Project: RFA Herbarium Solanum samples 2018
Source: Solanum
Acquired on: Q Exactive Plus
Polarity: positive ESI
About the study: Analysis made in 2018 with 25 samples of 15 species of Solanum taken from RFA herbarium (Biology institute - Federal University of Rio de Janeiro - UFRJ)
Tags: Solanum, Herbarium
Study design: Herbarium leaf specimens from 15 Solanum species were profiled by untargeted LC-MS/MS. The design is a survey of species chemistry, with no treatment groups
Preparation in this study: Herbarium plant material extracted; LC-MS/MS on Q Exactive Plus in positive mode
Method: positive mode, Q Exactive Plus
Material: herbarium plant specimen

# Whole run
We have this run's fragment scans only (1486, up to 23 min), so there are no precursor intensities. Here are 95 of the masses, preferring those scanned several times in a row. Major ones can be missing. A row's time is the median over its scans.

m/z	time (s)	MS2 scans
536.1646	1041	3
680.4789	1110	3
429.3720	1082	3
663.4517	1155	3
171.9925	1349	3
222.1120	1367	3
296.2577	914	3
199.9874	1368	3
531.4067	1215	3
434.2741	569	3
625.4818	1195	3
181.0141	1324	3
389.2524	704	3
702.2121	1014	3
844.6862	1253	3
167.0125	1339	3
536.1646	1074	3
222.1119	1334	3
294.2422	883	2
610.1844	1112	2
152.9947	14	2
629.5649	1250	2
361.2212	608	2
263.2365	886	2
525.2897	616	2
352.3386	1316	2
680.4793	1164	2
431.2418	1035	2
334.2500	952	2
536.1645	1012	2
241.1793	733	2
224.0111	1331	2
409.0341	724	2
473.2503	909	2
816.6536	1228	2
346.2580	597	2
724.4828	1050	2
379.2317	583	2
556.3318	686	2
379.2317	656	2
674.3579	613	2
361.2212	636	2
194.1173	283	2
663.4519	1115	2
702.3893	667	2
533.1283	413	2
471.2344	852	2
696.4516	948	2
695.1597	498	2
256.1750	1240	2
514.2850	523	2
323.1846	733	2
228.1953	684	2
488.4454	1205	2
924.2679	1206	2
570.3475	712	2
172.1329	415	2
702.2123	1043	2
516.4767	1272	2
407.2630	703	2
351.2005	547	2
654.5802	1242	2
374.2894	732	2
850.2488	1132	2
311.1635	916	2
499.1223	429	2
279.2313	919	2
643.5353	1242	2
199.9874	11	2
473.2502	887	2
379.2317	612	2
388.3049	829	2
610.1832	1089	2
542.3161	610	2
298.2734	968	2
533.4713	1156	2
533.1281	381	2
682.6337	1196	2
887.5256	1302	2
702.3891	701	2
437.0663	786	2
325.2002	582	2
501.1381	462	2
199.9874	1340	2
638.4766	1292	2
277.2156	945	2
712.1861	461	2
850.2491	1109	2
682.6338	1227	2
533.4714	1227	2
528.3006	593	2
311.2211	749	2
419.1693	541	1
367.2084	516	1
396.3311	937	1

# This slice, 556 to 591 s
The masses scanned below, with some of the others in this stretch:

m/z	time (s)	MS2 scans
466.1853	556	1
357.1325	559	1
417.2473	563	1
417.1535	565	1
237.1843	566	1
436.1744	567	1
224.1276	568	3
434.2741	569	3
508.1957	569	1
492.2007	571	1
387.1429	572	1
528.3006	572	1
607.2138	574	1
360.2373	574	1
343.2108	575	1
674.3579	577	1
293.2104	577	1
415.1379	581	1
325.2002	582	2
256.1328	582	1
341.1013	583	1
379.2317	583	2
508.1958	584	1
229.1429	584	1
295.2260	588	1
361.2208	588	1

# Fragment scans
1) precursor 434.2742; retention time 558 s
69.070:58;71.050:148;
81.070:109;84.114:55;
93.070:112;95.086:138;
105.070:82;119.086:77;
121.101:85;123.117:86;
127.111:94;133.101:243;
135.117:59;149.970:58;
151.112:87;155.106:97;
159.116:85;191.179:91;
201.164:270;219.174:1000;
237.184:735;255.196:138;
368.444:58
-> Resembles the [M+NH4]+ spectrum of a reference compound (CC(=O)CCC1=C(C)C(OC2OC(CO)C(O)C(O)C2O)C(O)CC1(C)C, m/z 406.2435); the precursor differs by +C2H4. So [M+NH4]+ of C21H36O8. The link is tentative.
Peak formulas, by exact mass:
69.070 C5H9+
71.050 C4H7O+
81.070 C6H9+
93.070 C7H9+
95.086 C7H11+
105.070 C8H9+
119.086 C9H11+
121.101 C9H13+
123.117 C9H15+
127.111 C8H15O+
133.101 C10H13+
135.117 C10H15+
151.112 C10H15O+
159.116 C12H15+
191.179 C14H23+
201.164 C15H21+
219.174 C15H23O+
237.184 C15H25O2+

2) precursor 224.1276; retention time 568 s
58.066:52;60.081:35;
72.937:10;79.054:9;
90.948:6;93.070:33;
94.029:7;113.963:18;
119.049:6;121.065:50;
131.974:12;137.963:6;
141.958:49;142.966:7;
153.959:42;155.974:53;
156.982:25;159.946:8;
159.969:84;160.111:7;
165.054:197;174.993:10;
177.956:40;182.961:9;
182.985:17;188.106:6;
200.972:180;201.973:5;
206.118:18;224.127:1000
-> Best ion formula, uncertain: C12H18NO3+.

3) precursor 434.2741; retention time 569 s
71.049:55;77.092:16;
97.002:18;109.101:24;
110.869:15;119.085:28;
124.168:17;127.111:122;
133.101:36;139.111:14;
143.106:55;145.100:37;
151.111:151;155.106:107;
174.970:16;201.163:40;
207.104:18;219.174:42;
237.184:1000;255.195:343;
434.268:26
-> Likely formula C21H36O8 ([M+NH4]+, ion C21H40NO8+).
Peak formulas, by exact mass:
71.049 C4H7O+
127.111 C8H15O+
143.106 C8H15O2+
151.111 C10H15O+
155.106 C9H15O2+
219.174 C15H23O+
237.184 C15H25O2+
255.195 C15H27O3+

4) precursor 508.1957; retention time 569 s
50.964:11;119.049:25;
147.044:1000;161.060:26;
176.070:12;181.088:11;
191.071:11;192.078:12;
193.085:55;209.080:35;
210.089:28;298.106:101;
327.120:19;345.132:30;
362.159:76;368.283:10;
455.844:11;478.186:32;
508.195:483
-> The ion is C28H30NO8+.
Ranked candidates for C28H29NO8 [M+H]+:
7% COc1cc(C2Oc3cc(CCNC(=O)C=Cc4ccc(O)cc4)ccc3OC2CO)cc(OC)c1O (in silico)
5% COc1cc(C2Oc3ccc(CCNC(=O)C=Cc4ccc(O)cc4)cc3OC2CO)cc(OC)c1O (in silico)
88% not listed
Peak formulas, by exact mass:
147.044 C9H7O2+
193.085 C11H13O3+
298.106 C17H16NO4+
362.159 C19H24NO6+
508.195 C28H30NO8+ precursor

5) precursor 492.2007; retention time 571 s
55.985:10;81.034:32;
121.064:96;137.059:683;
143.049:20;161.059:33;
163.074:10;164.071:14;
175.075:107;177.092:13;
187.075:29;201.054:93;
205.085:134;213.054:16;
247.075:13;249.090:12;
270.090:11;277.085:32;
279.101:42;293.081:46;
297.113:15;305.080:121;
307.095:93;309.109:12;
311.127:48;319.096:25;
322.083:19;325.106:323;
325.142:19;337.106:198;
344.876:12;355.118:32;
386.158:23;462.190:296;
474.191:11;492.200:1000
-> Tentatively COc1cc(C2Oc3c(OC)cc(C=CC(=O)NCCc4ccc(O)cc4)cc3C2CO)ccc1O or a related isomer (C28H29NO7, [M+H]+).
Ranked candidates for C28H29NO7 [M+H]+:
40% COc1cc(C2Oc3c(OC)cc(C=CC(=O)NCCc4ccc(O)cc4)cc3C2CO)ccc1O
60% not listed
Peak formulas, by exact mass:
81.034 C5H5O+
121.064 C8H9O+
137.059 C8H9O2+
161.059 C10H9O2+
175.075 C11H11O2+
187.075 C12H11O2+
201.054 C12H9O3+
205.085 C12H13O3+
277.085 C18H13O3+
279.101 C18H15O3+
293.081 C18H13O4+
305.080 C19H13O4+
307.095 C19H15O4+
311.127 C19H19O4+
325.106 C19H17O5+
337.106 C20H17O5+
355.118 C20H19O6+
462.190 C27H28NO6+ loss of CH2O
492.200 C28H30NO7+ precursor

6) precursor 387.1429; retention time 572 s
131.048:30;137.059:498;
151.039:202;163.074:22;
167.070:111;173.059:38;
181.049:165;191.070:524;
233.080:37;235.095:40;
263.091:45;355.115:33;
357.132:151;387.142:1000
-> The ion is C21H23O7+.
Peak formulas, by exact mass:
131.048 C9H7O+
137.059 C8H9O2+
151.039 C8H7O3+
163.074 C10H11O2+
167.070 C9H11O3+
173.059 C11H9O2+
181.049 C9H9O4+
191.070 C11H11O3+
233.080 C13H13O4+
235.095 C13H15O4+
263.091 C14H15O5+
357.132 C20H21O6+ loss of CH2O
387.142 C21H23O7+ precursor

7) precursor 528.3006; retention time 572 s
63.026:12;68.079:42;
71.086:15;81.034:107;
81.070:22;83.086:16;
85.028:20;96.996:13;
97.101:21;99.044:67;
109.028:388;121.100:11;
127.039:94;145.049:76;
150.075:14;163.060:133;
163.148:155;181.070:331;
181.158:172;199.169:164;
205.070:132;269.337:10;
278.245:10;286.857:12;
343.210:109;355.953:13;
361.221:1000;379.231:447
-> Likely formula C23H42O12 ([M+NH4]+, ion C23H46NO12+).
Peak formulas, by exact mass:
81.034 C5H5O+
99.044 C5H7O2+
109.028 C6H5O2+
127.039 C6H7O3+
145.049 C6H9O4+
163.060 C6H11O5+
163.148 C12H19+
181.070 C6H13O6+
181.158 C12H21O+
199.169 C12H23O2+
205.070 C8H13O6+
361.221 C18H33O7+
379.231 C18H35O8+

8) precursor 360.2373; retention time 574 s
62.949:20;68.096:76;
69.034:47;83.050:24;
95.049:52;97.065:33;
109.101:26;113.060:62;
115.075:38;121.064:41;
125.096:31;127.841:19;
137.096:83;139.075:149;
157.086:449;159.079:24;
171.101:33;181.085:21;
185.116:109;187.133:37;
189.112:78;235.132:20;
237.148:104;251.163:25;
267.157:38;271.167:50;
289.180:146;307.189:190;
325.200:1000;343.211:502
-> The ion is C18H34NO6+.
Peak formulas, by exact mass:
69.034 C4H5O+
95.049 C6H7O+
113.060 C6H9O2+
121.064 C8H9O+
137.096 C9H13O+
139.075 C8H11O2+
157.086 C8H13O3+
185.116 C10H17O3+
189.112 C9H17O4+
289.180 C18H25O3+
325.200 C18H29O5+ loss of H2O + NH3
343.211 C18H31O6+ loss of NH3

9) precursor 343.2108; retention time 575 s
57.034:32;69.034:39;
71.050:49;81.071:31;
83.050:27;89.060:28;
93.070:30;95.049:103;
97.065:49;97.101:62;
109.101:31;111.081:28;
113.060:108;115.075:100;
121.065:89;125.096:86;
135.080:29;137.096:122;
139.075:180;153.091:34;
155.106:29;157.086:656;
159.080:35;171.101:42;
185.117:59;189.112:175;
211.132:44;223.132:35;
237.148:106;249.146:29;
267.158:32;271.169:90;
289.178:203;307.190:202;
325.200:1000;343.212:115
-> The ion is C18H31O6+.
Peak formulas, by exact mass:
71.050 C4H7O+
95.049 C6H7O+
97.065 C6H9O+
97.101 C7H13+
113.060 C6H9O2+
115.075 C6H11O2+
121.065 C8H9O+
125.096 C8H13O+
137.096 C9H13O+
139.075 C8H11O2+
157.086 C8H13O3+
171.101 C9H15O3+
185.117 C10H17O3+
189.112 C9H17O4+
211.132 C12H19O3+
237.148 C14H21O3+
271.169 C18H23O2+
289.178 C18H25O3+ loss of 3 H2O
307.190 C18H27O4+ loss of 2 H2O
325.200 C18H29O5+ loss of H2O
343.212 C18H31O6+ precursor

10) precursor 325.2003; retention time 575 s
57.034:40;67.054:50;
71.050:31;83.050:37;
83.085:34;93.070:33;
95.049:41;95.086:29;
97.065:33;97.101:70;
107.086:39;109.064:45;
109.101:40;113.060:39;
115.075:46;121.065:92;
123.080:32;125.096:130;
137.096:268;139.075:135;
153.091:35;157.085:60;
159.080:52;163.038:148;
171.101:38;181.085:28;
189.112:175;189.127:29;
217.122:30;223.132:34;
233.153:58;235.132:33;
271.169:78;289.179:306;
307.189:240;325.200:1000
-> The ion is C18H29O5+.
Peak formulas, by exact mass:
57.034 C3H5O+
67.054 C5H7+
71.050 C4H7O+
83.050 C5H7O+
83.085 C6H11+
93.070 C7H9+
95.049 C6H7O+
95.086 C7H11+
97.065 C6H9O+
97.101 C7H13+
107.086 C8H11+
109.064 C7H9O+
109.101 C8H13+
113.060 C6H9O2+
115.075 C6H11O2+
121.065 C8H9O+
123.080 C8H11O+
125.096 C8H13O+
137.096 C9H13O+
139.075 C8H11O2+
153.091 C9H13O2+
157.085 C8H13O3+
159.080 C11H11O+
163.038 C9H7O3+
171.101 C9H15O3+
181.085 C10H13O3+
189.112 C9H17O4+
189.127 C13H17O+
223.132 C13H19O3+
233.153 C15H21O2+ loss of C3H8O3
235.132 C14H19O3+ loss of C4H10O2
271.169 C18H23O2+ loss of 3 H2O
289.179 C18H25O3+ loss of 2 H2O
307.189 C18H27O4+ loss of H2O
325.200 C18H29O5+ precursor

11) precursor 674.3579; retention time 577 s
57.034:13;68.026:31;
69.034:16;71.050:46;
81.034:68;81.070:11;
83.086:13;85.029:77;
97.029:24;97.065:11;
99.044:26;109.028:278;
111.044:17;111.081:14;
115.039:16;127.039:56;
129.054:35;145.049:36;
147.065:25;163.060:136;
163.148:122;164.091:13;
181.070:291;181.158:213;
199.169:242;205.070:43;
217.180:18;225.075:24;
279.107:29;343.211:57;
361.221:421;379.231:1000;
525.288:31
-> Likely formula C29H52O16 ([M+NH4]+, ion C29H56NO16+).
Peak formulas, by exact mass:
71.050 C4H7O+
81.034 C5H5O+
85.029 C4H5O2+
109.028 C6H5O2+
127.039 C6H7O3+
163.060 C6H11O5+
163.148 C12H19+
181.070 C6H13O6+
181.158 C12H21O+
199.169 C12H23O2+
205.070 C8H13O6+
343.211 C18H31O6+
361.221 C18H33O7+
379.231 C18H35O8+

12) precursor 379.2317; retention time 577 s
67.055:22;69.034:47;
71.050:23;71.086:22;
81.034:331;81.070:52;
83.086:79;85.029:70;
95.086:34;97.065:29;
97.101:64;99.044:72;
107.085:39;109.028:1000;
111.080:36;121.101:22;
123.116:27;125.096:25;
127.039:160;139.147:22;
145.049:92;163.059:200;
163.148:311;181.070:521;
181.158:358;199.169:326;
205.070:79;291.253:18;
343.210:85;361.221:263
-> The ion is C18H35O8+.
Peak formulas, by exact mass:
69.034 C4H5O+
81.034 C5H5O+
81.070 C6H9+
83.086 C6H11+
85.029 C4H5O2+
97.101 C7H13+
99.044 C5H7O2+
109.028 C6H5O2+
127.039 C6H7O3+
145.049 C6H9O4+
163.059 C6H11O5+
163.148 C12H19+
181.070 C6H13O6+
181.158 C12H21O+
199.169 C12H23O2+
205.070 C8H13O6+
361.221 C18H33O7+ loss of H2O

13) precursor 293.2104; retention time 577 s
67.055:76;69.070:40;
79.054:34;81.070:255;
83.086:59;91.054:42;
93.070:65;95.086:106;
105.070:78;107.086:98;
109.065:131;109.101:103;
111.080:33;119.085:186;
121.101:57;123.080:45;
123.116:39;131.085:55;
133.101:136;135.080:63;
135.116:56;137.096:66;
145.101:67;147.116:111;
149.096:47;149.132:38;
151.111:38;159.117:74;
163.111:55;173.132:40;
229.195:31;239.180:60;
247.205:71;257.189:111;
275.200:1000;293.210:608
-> Likely formula C18H28O3 ([M+H]+, ion C18H29O3+).
Peak formulas, by exact mass:
67.055 C5H7+
81.070 C6H9+
83.086 C6H11+
91.054 C7H7+
93.070 C7H9+
95.086 C7H11+
105.070 C8H9+
107.086 C8H11+
109.065 C7H9O+
109.101 C8H13+
119.085 C9H11+
121.101 C9H13+
123.080 C8H11O+
131.085 C10H11+
133.101 C10H13+
135.080 C9H11O+
135.116 C10H15+
137.096 C9H13O+
145.101 C11H13+
147.116 C11H15+
149.096 C10H13O+
159.117 C12H15+
163.111 C11H15O+
173.132 C13H17+
239.180 C18H23+ loss of 3 H2O
247.205 C17H27O+ loss of CH2O2
257.189 C18H25O+ loss of 2 H2O
275.200 C18H27O2+ loss of H2O
293.210 C18H29O3+ precursor

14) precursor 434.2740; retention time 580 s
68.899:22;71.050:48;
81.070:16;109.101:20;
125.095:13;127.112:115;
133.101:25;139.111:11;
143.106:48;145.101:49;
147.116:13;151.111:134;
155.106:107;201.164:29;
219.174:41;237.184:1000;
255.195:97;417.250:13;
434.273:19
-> Likely formula C21H36O8 ([M+NH4]+, ion C21H40NO8+).
Peak formulas, by exact mass:
71.050 C4H7O+
127.112 C8H15O+
143.106 C8H15O2+
145.101 C11H13+
151.111 C10H15O+
155.106 C9H15O2+
219.174 C15H23O+
237.184 C15H25O2+
255.195 C15H27O3+
434.273 C21H40NO8+ precursor

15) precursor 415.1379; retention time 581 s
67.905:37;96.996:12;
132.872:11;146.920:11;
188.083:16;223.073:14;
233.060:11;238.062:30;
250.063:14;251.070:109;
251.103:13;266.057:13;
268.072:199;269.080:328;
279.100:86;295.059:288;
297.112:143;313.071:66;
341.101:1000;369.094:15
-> Best ion formula, uncertain: C22H23O8+.
Peak formulas, by exact mass:
251.070 C16H11O3+
268.072 C16H12O4+•
269.080 C16H13O4+
279.100 C18H15O3+
295.059 C17H11O5+
297.112 C18H17O4+
313.071 C17H13O6+
341.101 C19H17O6+ loss of C3H6O2

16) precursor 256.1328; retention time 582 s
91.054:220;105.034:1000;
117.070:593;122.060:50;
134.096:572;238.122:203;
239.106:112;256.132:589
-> Likely formula C16H17NO2 ([M+H]+, ion C16H18NO2+). Likely class: Benzene and substituted derivatives.
Ranked candidates for C16H17NO2 [M+H]+:
42% N-Benzoyl-L-phenylalaninol, O=C(NC(CO)Cc1ccccc1)c1ccccc1
58% not listed
Peak formulas, by exact mass:
91.054 C7H7+
105.034 C7H5O+
117.070 C9H9+
122.060 C7H8NO+
134.096 C9H12N+
238.122 C16H16NO+ loss of H2O
239.106 C16H15O2+ loss of NH3
256.132 C16H18NO2+ precursor

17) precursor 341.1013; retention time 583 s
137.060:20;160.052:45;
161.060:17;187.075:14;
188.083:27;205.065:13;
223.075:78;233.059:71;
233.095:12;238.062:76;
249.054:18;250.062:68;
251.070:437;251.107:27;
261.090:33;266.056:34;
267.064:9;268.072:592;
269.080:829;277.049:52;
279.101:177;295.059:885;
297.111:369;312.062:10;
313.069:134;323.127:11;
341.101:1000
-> The ion is C19H17O6+.
Peak formulas, by exact mass:
223.075 C15H11O2+
233.059 C16H9O2+
251.070 C16H11O3+ loss of C3H6O3
268.072 C16H12O4+•
269.080 C16H13O4+ loss of C3H4O2
277.049 C17H9O4+
279.101 C18H15O3+ loss of CH2O3
295.059 C17H11O5+ loss of C2H6O
297.111 C18H17O4+ loss of CO2
313.069 C17H13O6+ loss of C2H4
341.101 C19H17O6+ precursor

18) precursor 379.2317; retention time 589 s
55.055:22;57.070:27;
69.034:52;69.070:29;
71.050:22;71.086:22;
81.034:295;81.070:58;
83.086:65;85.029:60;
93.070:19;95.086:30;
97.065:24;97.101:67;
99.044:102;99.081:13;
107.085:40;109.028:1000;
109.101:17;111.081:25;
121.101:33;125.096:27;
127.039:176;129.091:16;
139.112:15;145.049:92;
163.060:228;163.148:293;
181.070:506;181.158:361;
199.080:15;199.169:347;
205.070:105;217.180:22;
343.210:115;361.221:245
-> The ion is C18H35O8+.
Peak formulas, by exact mass:
69.034 C4H5O+
81.034 C5H5O+
81.070 C6H9+
83.086 C6H11+
85.029 C4H5O2+
97.101 C7H13+
99.044 C5H7O2+
107.085 C8H11+
109.028 C6H5O2+
127.039 C6H7O3+
145.049 C6H9O4+
163.060 C6H11O5+
163.148 C12H19+
181.070 C6H13O6+
181.158 C12H21O+
199.169 C12H23O2+
205.070 C8H13O6+
343.210 C18H31O6+ loss of 2 H2O
361.221 C18H33O7+ loss of H2O

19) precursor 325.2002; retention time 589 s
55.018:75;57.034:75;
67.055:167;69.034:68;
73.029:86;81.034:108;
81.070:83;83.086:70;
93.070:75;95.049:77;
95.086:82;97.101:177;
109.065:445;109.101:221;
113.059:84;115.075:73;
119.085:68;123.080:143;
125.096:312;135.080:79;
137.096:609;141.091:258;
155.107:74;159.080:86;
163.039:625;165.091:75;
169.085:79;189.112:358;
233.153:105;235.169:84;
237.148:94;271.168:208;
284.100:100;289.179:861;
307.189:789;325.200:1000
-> The ion is C18H29O5+.
Peak formulas, by exact mass:
55.018 C3H3O+
57.034 C3H5O+
67.055 C5H7+
69.034 C4H5O+
73.029 C3H5O2+
81.034 C5H5O+
81.070 C6H9+
83.086 C6H11+
93.070 C7H9+
95.049 C6H7O+
95.086 C7H11+
97.101 C7H13+
109.065 C7H9O+
109.101 C8H13+
113.059 C6H9O2+
115.075 C6H11O2+
119.085 C9H11+
123.080 C8H11O+
125.096 C8H13O+
135.080 C9H11O+
137.096 C9H13O+
141.091 C8H13O2+
155.107 C9H15O2+
159.080 C11H11O+
163.039 C9H7O3+
165.091 C10H13O2+
169.085 C9H13O3+
189.112 C9H17O4+
233.153 C15H21O2+ loss of C3H8O3
235.169 C15H23O2+ loss of C3H6O3
237.148 C14H21O3+ loss of C4H8O2
271.168 C18H23O2+ loss of 3 H2O
289.179 C18H25O3+ loss of 2 H2O
307.189 C18H27O4+ loss of H2O
325.200 C18H29O5+ precursor

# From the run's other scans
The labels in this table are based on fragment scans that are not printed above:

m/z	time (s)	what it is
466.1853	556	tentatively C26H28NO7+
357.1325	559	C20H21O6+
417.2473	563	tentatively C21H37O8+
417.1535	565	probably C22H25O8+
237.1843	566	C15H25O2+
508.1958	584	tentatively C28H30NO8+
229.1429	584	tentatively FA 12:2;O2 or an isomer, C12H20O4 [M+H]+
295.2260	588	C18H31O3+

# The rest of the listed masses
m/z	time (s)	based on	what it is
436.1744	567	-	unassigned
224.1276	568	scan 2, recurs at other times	tentatively C12H18NO3+ (perhaps background, or a peak's tail)
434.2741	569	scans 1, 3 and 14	probably C21H36O8 [M+NH4]+
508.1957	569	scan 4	C28H30NO8+
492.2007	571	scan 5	tentatively COc1cc(C2Oc3c(OC)cc(C=CC(=O)NCCc4ccc(O)cc4)cc3C2CO)ccc1O or an isomer, C28H29NO7 [M+H]+
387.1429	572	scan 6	C21H23O7+
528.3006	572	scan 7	probably C23H42O12 [M+NH4]+
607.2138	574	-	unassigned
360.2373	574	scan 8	C18H34NO6+
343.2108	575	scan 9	C18H31O6+
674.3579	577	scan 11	probably C29H52O16 [M+NH4]+
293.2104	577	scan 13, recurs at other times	probably C18H28O3 [M+H]+ (perhaps background, or a peak's tail)
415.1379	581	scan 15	tentatively C22H23O8+
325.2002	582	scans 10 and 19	C18H29O5+
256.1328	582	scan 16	probably C16H17NO2 [M+H]+
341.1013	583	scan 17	C19H17O6+
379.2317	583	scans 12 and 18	C18H35O8+
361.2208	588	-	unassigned